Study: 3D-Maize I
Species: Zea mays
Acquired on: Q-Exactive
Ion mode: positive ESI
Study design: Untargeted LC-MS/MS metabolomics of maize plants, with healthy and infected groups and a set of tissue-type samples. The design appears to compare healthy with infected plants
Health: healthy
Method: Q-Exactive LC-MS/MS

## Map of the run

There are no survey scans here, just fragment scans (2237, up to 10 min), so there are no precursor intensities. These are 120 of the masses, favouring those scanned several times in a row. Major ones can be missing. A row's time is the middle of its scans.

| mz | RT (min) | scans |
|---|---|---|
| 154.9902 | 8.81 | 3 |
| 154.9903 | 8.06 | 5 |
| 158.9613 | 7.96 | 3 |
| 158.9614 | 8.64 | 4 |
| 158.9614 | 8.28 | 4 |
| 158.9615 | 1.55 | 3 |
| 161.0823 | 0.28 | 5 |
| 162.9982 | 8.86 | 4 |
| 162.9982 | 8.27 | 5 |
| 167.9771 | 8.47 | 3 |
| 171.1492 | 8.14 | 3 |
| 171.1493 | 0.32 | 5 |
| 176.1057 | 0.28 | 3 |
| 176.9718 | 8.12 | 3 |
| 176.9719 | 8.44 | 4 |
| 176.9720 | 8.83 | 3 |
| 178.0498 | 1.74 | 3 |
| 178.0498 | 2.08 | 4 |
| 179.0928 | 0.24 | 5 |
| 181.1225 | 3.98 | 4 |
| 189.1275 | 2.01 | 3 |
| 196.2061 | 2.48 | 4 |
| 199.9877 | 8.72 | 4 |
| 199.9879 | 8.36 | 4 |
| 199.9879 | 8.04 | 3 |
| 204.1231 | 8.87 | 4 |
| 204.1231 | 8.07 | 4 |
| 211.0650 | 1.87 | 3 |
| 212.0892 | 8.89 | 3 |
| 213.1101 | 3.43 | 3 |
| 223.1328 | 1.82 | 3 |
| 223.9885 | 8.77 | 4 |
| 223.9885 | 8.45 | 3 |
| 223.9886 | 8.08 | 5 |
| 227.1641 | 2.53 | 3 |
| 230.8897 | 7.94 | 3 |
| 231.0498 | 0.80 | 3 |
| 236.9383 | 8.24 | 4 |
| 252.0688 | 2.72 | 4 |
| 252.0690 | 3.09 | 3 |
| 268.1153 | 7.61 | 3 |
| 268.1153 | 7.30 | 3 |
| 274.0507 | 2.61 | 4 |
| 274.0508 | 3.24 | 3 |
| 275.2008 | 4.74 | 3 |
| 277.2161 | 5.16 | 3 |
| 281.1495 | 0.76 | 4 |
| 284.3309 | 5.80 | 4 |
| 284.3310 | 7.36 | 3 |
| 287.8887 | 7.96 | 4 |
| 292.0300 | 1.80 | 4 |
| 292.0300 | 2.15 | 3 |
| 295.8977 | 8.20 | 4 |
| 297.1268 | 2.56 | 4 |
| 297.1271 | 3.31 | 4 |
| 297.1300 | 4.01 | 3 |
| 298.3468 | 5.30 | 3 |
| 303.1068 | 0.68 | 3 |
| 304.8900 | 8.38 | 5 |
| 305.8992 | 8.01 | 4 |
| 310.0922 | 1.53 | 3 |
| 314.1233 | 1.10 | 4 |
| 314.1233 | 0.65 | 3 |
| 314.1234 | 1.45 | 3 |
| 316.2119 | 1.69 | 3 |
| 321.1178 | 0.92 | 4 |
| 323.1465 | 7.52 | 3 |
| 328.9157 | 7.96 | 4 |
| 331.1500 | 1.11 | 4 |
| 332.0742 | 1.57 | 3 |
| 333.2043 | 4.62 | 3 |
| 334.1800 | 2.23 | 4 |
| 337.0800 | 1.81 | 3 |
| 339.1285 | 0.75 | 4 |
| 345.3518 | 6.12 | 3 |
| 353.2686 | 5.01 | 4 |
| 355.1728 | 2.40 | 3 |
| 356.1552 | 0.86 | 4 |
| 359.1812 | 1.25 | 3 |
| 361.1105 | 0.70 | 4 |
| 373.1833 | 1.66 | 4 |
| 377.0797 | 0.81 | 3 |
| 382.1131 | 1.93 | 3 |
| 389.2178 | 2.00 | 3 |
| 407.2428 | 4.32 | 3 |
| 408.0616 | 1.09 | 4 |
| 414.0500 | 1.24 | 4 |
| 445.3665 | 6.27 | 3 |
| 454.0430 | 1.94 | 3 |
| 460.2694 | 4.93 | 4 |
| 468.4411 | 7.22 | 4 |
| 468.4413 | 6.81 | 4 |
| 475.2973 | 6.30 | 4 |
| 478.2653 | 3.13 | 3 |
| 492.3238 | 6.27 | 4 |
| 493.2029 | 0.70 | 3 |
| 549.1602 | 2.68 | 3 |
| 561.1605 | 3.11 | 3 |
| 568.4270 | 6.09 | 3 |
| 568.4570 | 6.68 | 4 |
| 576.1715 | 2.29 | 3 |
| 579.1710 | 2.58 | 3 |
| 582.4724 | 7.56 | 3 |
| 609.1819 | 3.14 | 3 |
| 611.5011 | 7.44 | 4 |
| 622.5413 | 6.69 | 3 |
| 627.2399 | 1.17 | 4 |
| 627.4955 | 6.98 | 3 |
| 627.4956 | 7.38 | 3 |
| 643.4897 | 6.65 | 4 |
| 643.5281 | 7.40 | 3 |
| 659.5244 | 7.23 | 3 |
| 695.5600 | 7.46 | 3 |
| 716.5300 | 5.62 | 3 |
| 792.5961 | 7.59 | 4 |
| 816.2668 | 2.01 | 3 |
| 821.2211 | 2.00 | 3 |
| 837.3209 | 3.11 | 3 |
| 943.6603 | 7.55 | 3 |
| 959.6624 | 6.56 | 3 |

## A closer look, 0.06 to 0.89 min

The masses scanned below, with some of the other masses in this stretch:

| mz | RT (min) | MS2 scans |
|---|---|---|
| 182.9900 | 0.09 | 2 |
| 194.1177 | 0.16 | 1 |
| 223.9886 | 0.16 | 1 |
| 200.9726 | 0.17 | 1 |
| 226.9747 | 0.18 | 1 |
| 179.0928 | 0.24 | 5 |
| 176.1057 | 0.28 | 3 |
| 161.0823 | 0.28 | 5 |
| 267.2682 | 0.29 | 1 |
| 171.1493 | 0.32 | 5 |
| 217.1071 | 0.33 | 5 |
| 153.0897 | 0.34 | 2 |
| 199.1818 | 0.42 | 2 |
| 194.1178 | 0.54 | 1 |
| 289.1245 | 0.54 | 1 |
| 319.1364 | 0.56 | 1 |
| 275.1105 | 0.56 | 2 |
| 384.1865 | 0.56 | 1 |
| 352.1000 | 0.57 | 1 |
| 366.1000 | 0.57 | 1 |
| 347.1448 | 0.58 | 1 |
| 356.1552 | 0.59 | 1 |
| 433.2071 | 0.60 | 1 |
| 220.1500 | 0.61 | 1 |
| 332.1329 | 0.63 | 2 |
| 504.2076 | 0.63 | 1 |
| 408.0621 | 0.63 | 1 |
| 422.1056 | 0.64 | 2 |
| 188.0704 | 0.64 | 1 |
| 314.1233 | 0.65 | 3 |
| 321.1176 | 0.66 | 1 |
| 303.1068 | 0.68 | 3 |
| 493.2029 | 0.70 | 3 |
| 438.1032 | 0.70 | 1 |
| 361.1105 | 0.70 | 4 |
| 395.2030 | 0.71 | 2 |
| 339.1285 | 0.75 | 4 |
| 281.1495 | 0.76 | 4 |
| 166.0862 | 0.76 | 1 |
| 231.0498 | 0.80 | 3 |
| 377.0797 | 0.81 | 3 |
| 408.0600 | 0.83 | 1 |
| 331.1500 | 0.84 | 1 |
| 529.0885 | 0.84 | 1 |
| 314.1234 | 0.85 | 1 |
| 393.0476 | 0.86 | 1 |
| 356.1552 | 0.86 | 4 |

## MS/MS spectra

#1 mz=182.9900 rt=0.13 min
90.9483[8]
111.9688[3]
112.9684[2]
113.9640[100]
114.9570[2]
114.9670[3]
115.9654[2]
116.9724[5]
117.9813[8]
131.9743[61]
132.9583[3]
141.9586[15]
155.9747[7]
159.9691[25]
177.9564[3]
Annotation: Likely inorganic or metal-containing ion.

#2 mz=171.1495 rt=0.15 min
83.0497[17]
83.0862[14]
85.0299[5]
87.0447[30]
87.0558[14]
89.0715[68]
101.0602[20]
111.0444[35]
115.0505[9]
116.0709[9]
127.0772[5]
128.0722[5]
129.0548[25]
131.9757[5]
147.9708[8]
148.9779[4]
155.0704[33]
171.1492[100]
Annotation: Best ion formula, uncertain: C9H19N2O+.

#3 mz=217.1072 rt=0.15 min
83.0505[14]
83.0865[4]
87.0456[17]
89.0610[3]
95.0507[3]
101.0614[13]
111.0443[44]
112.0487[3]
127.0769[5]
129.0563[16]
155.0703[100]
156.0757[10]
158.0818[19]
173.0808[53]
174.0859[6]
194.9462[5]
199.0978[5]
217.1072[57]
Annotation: Best ion formula, uncertain: C9H14N4NaO+. A better scan would help confirm this.

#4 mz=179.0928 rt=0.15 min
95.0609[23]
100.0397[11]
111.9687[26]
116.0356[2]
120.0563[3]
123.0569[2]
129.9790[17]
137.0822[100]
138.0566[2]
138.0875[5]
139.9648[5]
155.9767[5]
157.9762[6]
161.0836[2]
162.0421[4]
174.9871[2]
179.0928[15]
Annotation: Best ion formula, uncertain: C8H11N4O+.
Fragment ions:
  179.0928 = C8H11N4O+ precursor
  137.0822 = C6H9N4+ (loss of C2H2O)
  95.0609 = C5H7N2+ (loss of C3H4N2O)

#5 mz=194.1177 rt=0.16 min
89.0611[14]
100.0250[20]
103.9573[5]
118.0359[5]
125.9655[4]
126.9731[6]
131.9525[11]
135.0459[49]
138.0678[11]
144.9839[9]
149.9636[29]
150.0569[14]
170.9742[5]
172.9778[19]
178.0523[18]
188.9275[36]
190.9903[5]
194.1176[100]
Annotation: Best ion formula, uncertain: C11H16NO2+. Some main peaks are unassigned, so the spectrum may be mixed.

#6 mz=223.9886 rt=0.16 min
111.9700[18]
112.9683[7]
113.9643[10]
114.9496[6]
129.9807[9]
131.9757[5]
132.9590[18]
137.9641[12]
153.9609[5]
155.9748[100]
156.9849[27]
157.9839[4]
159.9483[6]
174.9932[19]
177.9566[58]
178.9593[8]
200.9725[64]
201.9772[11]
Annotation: Likely inorganic or metal-containing ion.

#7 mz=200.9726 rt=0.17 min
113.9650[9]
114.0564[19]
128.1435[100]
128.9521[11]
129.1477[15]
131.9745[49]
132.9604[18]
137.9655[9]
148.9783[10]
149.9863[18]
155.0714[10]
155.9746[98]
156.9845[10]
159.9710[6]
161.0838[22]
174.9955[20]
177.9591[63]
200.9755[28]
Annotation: Likely inorganic or metal-containing ion.

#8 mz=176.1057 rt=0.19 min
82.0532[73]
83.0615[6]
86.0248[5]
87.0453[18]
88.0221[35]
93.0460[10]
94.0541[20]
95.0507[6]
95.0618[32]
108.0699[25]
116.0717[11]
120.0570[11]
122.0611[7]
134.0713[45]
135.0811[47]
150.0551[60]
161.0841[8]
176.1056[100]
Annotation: Fragments with one fitting formula: 134.0713 C7H8N3+, 116.0717 C5H10NO2+.

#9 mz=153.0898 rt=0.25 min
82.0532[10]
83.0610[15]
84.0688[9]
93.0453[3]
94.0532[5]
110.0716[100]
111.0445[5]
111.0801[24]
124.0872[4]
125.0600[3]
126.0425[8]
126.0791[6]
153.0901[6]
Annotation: Precursor loses C2H2O to 111.0801. Fragments with one fitting formula: 111.0445 C6H7O2+, 110.0716 C5H8N3+, 83.0610 C4H7N2+. Possible markers: 110.0716 (histidine immonium).

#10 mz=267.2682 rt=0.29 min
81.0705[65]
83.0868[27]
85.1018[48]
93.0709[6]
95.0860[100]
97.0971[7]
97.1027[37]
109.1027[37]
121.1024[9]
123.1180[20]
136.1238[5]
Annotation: The ion is C18H35O+.
Fragment ions:
  95.0860 = C7H11+ (loss of C11H24O)
  93.0709 = C7H9+
  85.1018 = C6H13+ (loss of C12H22O)
  83.0868 = C6H11+ (loss of C12H24O)
  81.0705 = C6H9+ (loss of C12H26O)
Possible structures for C18H36O2 [M+H-H2O]+ (probability):
  0.10 stearic acid, CCCCCCCCCCCCCCCCCC(=O)O
  0.90 something else

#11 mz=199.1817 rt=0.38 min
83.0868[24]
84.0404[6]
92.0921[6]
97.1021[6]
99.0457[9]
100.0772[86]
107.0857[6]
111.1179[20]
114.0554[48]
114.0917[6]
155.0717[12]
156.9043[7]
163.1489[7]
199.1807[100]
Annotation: Best ion formula, uncertain: C11H23N2O+. The call may need more than this one scan. Some main peaks are unassigned, so the spectrum may be mixed.

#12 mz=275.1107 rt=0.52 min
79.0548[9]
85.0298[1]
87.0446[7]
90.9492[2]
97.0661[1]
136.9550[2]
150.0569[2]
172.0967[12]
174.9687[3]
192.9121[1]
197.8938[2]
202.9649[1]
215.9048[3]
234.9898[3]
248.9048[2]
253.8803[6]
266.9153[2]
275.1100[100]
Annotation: Fragments with one fitting formula: 87.0446 C4H7O2+, 79.0548 C6H7+.

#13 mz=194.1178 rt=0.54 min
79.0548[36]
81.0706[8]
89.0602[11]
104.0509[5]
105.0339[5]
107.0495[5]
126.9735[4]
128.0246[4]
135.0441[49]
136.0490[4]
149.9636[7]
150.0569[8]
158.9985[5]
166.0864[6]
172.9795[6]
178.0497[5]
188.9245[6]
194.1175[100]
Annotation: Ion C11H16NO2+, likely [M+H]+ of C11H15NO2; structure open.
Fragment ions:
  194.1175 = C11H16NO2+ precursor
  166.0864 = C9H12NO2+ (loss of C2H4)
  135.0441 = C8H7O2+ (loss of C3H9N)
  107.0495 = C7H7O+ (loss of C4H9NO)
  105.0339 = C7H5O+ (loss of C4H11NO)
  81.0706 = C6H9+ (loss of C5H7NO2)
  79.0548 = C6H7+ (loss of C5H9NO2)

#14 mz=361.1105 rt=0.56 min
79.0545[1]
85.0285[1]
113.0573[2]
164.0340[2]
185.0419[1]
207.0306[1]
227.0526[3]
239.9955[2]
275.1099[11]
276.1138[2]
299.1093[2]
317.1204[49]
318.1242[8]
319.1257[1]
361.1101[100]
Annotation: Ion C13H22NaO10+, likely [M+Na]+ of C13H22O10; structure open.
Fragment ions:
  361.1101 = C13H22NaO10+ precursor
  317.1204 = C12H22NaO8+ (loss of CO2)
  275.1099 = C10H20NaO7+ (loss of C3H2O3)
  227.0526 = C8H12NaO6+ (loss of C5H10O4)

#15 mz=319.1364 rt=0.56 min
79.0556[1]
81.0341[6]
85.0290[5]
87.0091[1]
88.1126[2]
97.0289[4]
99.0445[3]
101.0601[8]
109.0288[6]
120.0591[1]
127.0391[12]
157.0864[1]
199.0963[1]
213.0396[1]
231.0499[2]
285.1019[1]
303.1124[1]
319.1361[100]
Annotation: Fragments with one fitting formula: 157.0864 C8H13O3+, 109.0288 C6H5O2+, 101.0601 C5H9O2+, 99.0445 C5H7O2+, 97.0289 C5H5O2+, 88.1126 C5H14N+, 85.0290 C4H5O2+, 81.0341 C5H5O+.

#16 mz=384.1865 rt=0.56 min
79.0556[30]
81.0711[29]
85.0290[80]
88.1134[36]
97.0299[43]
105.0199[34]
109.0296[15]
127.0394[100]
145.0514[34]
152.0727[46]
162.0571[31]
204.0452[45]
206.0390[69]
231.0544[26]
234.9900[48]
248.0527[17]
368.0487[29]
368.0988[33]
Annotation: Best ion formula, uncertain: C15H30NO10+.

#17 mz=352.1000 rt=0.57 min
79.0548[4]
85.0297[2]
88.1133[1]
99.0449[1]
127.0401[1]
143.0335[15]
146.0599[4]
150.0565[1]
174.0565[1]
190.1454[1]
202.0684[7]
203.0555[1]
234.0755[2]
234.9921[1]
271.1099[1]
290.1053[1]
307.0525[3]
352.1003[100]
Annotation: Ion C14H19NNaO8+, likely [M+Na]+ of C14H19NO8; structure open. This ion alone may not settle the call.
Fragment ions:
  352.1003 = C14H19NNaO8+ precursor
  234.0755 = C10H13NNaO4+ (loss of C4H6O4)
  203.0555 = C8H11O6+ (loss of C6H8NNaO2)
  202.0684 = C6H13NNaO5+ (loss of C8H6O3)
  174.0565 = C10H8NO2+
  146.0599 = C9H8NO+
  143.0335 = C6H7O4+
  127.0401 = C6H7O3+
  99.0449 = C5H7O2+
  88.1133 = C5H14N+
  85.0297 = C4H5O2+
  79.0548 = C6H7+

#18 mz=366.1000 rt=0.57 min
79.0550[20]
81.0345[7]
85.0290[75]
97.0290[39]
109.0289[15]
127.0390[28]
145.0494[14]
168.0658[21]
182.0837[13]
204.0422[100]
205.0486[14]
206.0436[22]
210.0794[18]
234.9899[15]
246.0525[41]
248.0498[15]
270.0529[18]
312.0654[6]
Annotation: Fragments with one fitting formula: 109.0289 C6H5O2+, 97.0290 C5H5O2+, 85.0290 C4H5O2+, 81.0345 C5H5O+, 79.0550 C6H7+.

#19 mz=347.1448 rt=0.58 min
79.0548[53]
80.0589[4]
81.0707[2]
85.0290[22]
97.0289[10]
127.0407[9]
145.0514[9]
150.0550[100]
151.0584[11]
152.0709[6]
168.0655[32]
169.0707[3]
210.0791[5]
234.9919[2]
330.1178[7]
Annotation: Comes out with scan 17, and together they fit one molecule, C14H19NO8, as [M+Na]+ there and [M+NH4]+ here. That would make the ion C14H23N2O8+.
Fragment ions:
  330.1178 = C14H20NO8+ (loss of NH3)
  168.0655 = C8H10NO3+ (loss of C6H13NO5)
  152.0709 = C8H10NO2+ (loss of C6H13NO6)
  150.0550 = C8H8NO2+ (loss of C6H15NO6)
  97.0289 = C5H5O2+
  85.0290 = C4H5O2+
  79.0548 = C6H7+

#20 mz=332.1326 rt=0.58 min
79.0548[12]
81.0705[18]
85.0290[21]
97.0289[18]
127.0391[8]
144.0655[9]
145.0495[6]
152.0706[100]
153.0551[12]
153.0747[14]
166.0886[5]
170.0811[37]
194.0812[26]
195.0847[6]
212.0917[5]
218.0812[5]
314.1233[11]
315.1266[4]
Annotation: Best ion formula, uncertain: C14H22NO8+. This ion alone may not settle the call.
Fragment ions:
  314.1233 = C14H20NO7+ (loss of H2O)
  218.0812 = C12H12NO3+
  212.0917 = C10H14NO4+ (loss of C4H8O4)
  194.0812 = C10H12NO3+ (loss of C4H10O5)
  170.0811 = C8H12NO3+ (loss of C6H10O5)
  153.0551 = C8H9O3+ (loss of C6H13NO5)
  152.0706 = C8H10NO2+ (loss of C6H12O6)
  145.0495 = C6H9O4+ (loss of C8H13NO4)
  144.0655 = C6H10NO3+ (loss of C8H12O5)
  127.0391 = C6H7O3+
  97.0289 = C5H5O2+
  85.0290 = C4H5O2+
  81.0705 = C6H9+
  79.0548 = C6H7+

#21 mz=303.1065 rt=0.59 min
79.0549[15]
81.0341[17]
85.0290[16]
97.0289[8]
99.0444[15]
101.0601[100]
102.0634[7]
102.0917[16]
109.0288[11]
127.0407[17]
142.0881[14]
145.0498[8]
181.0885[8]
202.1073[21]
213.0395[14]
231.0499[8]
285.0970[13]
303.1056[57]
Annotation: Precursor loses H2O to 285.0970. Fragments with one fitting formula: 109.0288 C6H5O2+, 102.0917 C5H12NO+, 101.0601 C5H9O2+, 99.0444 C5H7O2+, 97.0289 C5H5O2+, 85.0290 C4H5O2+, 81.0341 C5H5O+, 79.0549 C6H7+.

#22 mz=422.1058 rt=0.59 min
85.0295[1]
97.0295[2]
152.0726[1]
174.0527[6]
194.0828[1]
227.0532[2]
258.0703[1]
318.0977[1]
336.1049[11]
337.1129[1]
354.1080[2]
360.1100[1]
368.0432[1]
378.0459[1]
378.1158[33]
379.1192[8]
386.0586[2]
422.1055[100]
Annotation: Ion C17H21NNaO10+, likely [M+Na]+ of C17H21NO10; structure open.
Fragment ions:
  422.1055 = C17H21NNaO10+ precursor
  378.1158 = C16H21NNaO8+ (loss of CO2)
  336.1049 = C14H19NNaO7+ (loss of C3H2O3)
  227.0532 = C8H12NaO6+ (loss of C9H9NO4)
  174.0527 = C8H9NNaO2+
  97.0295 = C5H5O2+
  85.0295 = C4H5O2+
Possible structures for C17H21NO10 [M+Na]+ (probability):
  0.07 CC(=O)Nc1ccc(OC2OC(COC(=O)CC(=O)O)C(O)C(O)C2O)cc1 (in silico)
  0.03 O=C(O)CC(=O)OCC1OC(Oc2cc3c(cc2O)NCC3)C(O)C(O)C1O (in silico)
  0.90 something else

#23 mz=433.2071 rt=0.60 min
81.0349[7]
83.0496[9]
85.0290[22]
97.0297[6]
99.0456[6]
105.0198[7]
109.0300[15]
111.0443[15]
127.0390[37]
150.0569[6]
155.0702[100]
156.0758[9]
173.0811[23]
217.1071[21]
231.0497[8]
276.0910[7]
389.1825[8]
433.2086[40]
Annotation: [M+H]+ of C20H32O10; best candidate, uncertain: 1,4,7,14,17,20-hexaoxacyclohexacosane-8,13,21,26-tetrone, O=C1CCCCC(=O)OCCOCCOC(=O)CCCCC(=O)OCCOCCO1. Likely class: Carboxylic acids and derivatives. A better scan would help confirm this.
Fragment ions:
  433.2086 = C20H33O10+ precursor
  389.1825 = C18H29O9+ (loss of C2H4O)
  231.0497 = C9H11O7+
  217.1071 = C10H17O5+
  173.0811 = C8H13O4+
  155.0702 = C8H11O3+
  127.0390 = C6H7O3+
  111.0443 = C6H7O2+
  85.0290 = C4H5O2+
  83.0496 = C5H7O+
Possible structures for C20H32O10 [M+H]+ (probability):
  0.61 1,4,7,14,17,20-hexaoxacyclohexacosane-8,13,21,26-tetrone, O=C1CCCCC(=O)OCCOCCOC(=O)CCCCC(=O)OCCOCCO1
  0.39 something else

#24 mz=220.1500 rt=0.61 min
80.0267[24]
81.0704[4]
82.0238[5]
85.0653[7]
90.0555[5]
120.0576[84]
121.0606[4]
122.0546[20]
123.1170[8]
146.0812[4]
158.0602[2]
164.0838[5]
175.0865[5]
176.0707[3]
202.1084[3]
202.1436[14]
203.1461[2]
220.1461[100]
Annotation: Fragments with one fitting formula: 85.0653 C5H9O+.

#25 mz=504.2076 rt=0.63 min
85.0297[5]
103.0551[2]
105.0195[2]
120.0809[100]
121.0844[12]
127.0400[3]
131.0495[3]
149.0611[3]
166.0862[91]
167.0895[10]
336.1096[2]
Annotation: Best ion formula, uncertain: C22H34NO12+. Likely class: Carboxylic acids and derivatives.
Fragment ions:
  166.0862 = C9H12NO2+
  120.0809 = C8H10N+
  85.0297 = C4H5O2+

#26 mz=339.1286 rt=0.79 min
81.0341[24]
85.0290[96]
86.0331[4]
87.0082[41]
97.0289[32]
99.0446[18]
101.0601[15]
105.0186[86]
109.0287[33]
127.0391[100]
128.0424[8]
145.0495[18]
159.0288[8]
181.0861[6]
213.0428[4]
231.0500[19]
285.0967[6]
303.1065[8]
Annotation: This mass peaks at the same time as that of scan 14, and the two masses fit one molecule, C13H22O10, as [M+Na]+ there and [M+H]+ here. That would make the ion C13H23O10+.
Fragment ions:
  285.0967 = C13H17O7+ (loss of 3 H2O)
  181.0861 = C10H13O3+
  159.0288 = C6H7O5+ (loss of C7H16O5)
  145.0495 = C6H9O4+ (loss of C7H14O6)
  127.0391 = C6H7O3+
  109.0287 = C6H5O2+
  105.0186 = C3H5O4+
  101.0601 = C5H9O2+
  99.0446 = C5H7O2+
  97.0289 = C5H5O2+
  87.0082 = C3H3O3+
  85.0290 = C4H5O2+
  81.0341 = C5H5O+

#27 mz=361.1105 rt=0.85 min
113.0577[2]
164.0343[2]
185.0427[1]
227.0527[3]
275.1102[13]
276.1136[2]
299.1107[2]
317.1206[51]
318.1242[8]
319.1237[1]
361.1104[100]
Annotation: Ion C13H22NaO10+, likely [M+Na]+ of C13H22O10; structure open.
Fragment ions:
  361.1104 = C13H22NaO10+ precursor
  317.1206 = C12H22NaO8+ (loss of CO2)
  299.1107 = C12H20NaO7+ (loss of CH2O3)
  275.1102 = C10H20NaO7+ (loss of C3H2O3)
  227.0527 = C8H12NaO6+ (loss of C5H10O4)

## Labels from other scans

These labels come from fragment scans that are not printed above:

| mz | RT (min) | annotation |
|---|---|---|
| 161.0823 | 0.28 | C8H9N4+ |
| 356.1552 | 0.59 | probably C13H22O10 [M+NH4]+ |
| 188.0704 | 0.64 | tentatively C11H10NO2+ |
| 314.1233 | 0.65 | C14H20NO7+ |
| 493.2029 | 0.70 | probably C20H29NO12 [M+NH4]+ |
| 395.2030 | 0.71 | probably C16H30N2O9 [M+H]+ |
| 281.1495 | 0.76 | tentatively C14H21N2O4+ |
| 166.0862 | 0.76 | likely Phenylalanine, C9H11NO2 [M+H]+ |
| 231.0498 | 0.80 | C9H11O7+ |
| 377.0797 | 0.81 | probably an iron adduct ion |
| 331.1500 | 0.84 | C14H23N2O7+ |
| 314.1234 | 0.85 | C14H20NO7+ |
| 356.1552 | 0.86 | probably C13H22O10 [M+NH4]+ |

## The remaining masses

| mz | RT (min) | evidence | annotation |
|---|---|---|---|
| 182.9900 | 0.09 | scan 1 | probably an inorganic or metal-containing ion |
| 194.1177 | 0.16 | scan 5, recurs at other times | tentatively C11H16NO2+ (the spectrum may be mixed) (perhaps background, or a peak's tail) |
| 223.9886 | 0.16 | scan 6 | probably an inorganic or metal-containing ion |
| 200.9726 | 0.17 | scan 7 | probably an inorganic or metal-containing ion |
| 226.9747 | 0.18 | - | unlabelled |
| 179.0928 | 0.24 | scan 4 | tentatively C8H11N4O+ |
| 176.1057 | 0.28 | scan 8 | unlabelled |
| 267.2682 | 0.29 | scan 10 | C18H35O+ |
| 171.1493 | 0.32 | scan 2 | tentatively C9H19N2O+ |
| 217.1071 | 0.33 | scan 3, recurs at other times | tentatively C9H14N4NaO+ (perhaps background, or a peak's tail) |
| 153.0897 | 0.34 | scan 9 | unlabelled |
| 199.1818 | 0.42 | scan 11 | tentatively C11H23N2O+ (the spectrum may be mixed) |
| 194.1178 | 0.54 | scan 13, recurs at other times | probably C11H15NO2 [M+H]+ (perhaps background, or a peak's tail) |
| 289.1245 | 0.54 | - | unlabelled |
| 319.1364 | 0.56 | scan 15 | unlabelled |
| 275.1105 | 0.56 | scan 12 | unlabelled |
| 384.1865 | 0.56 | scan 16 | tentatively C15H30NO10+ |
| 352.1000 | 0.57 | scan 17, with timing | probably [M+Na]+ of the molecule that gives 347.1448 (C14H19NO8) |
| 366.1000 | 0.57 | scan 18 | unlabelled |
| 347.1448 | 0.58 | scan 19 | probably C14H19NO8 [M+NH4]+ |
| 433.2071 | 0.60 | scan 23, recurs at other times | tentatively 1,4,7,14,17,20-hexaoxacyclohexacosane-8,13,21,26-tetrone, C20H32O10 [M+H]+, usually a lab contaminant (perhaps background, or a peak's tail) |
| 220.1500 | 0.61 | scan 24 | unlabelled |
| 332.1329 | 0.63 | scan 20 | tentatively C14H22NO8+ |
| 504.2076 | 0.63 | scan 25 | tentatively C22H34NO12+ |
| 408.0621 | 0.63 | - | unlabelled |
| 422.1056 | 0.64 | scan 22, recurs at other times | probably C17H21NO10 [M+Na]+ (perhaps background, or a peak's tail) |
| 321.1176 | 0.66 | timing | probably [M+H-H2O]+ of the molecule that gives 339.1285 (C13H22O10) |
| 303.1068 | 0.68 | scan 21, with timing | probably [M+H-2H2O]+ of the molecule that gives 339.1285 (C13H22O10) |
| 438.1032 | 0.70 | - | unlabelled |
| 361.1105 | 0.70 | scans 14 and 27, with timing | probably [M+Na]+ of the molecule that gives 339.1285 (C13H22O10) |
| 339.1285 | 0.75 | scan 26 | probably C13H22O10 [M+H]+ |
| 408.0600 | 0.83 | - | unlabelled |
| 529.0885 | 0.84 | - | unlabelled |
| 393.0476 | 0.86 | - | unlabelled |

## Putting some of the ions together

- At 0.58 min, 2 masses probably come from one molecule, C14H19NO8: 347.1448 [M+NH4]+ and 352.1000 [M+Na]+.
- At 0.75 min, 4 masses probably come from one molecule, C13H22O10: 339.1285 [M+H]+, 361.1105 [M+Na]+, 321.1176 [M+H-H2O]+ and 303.1068 [M+H-2H2O]+.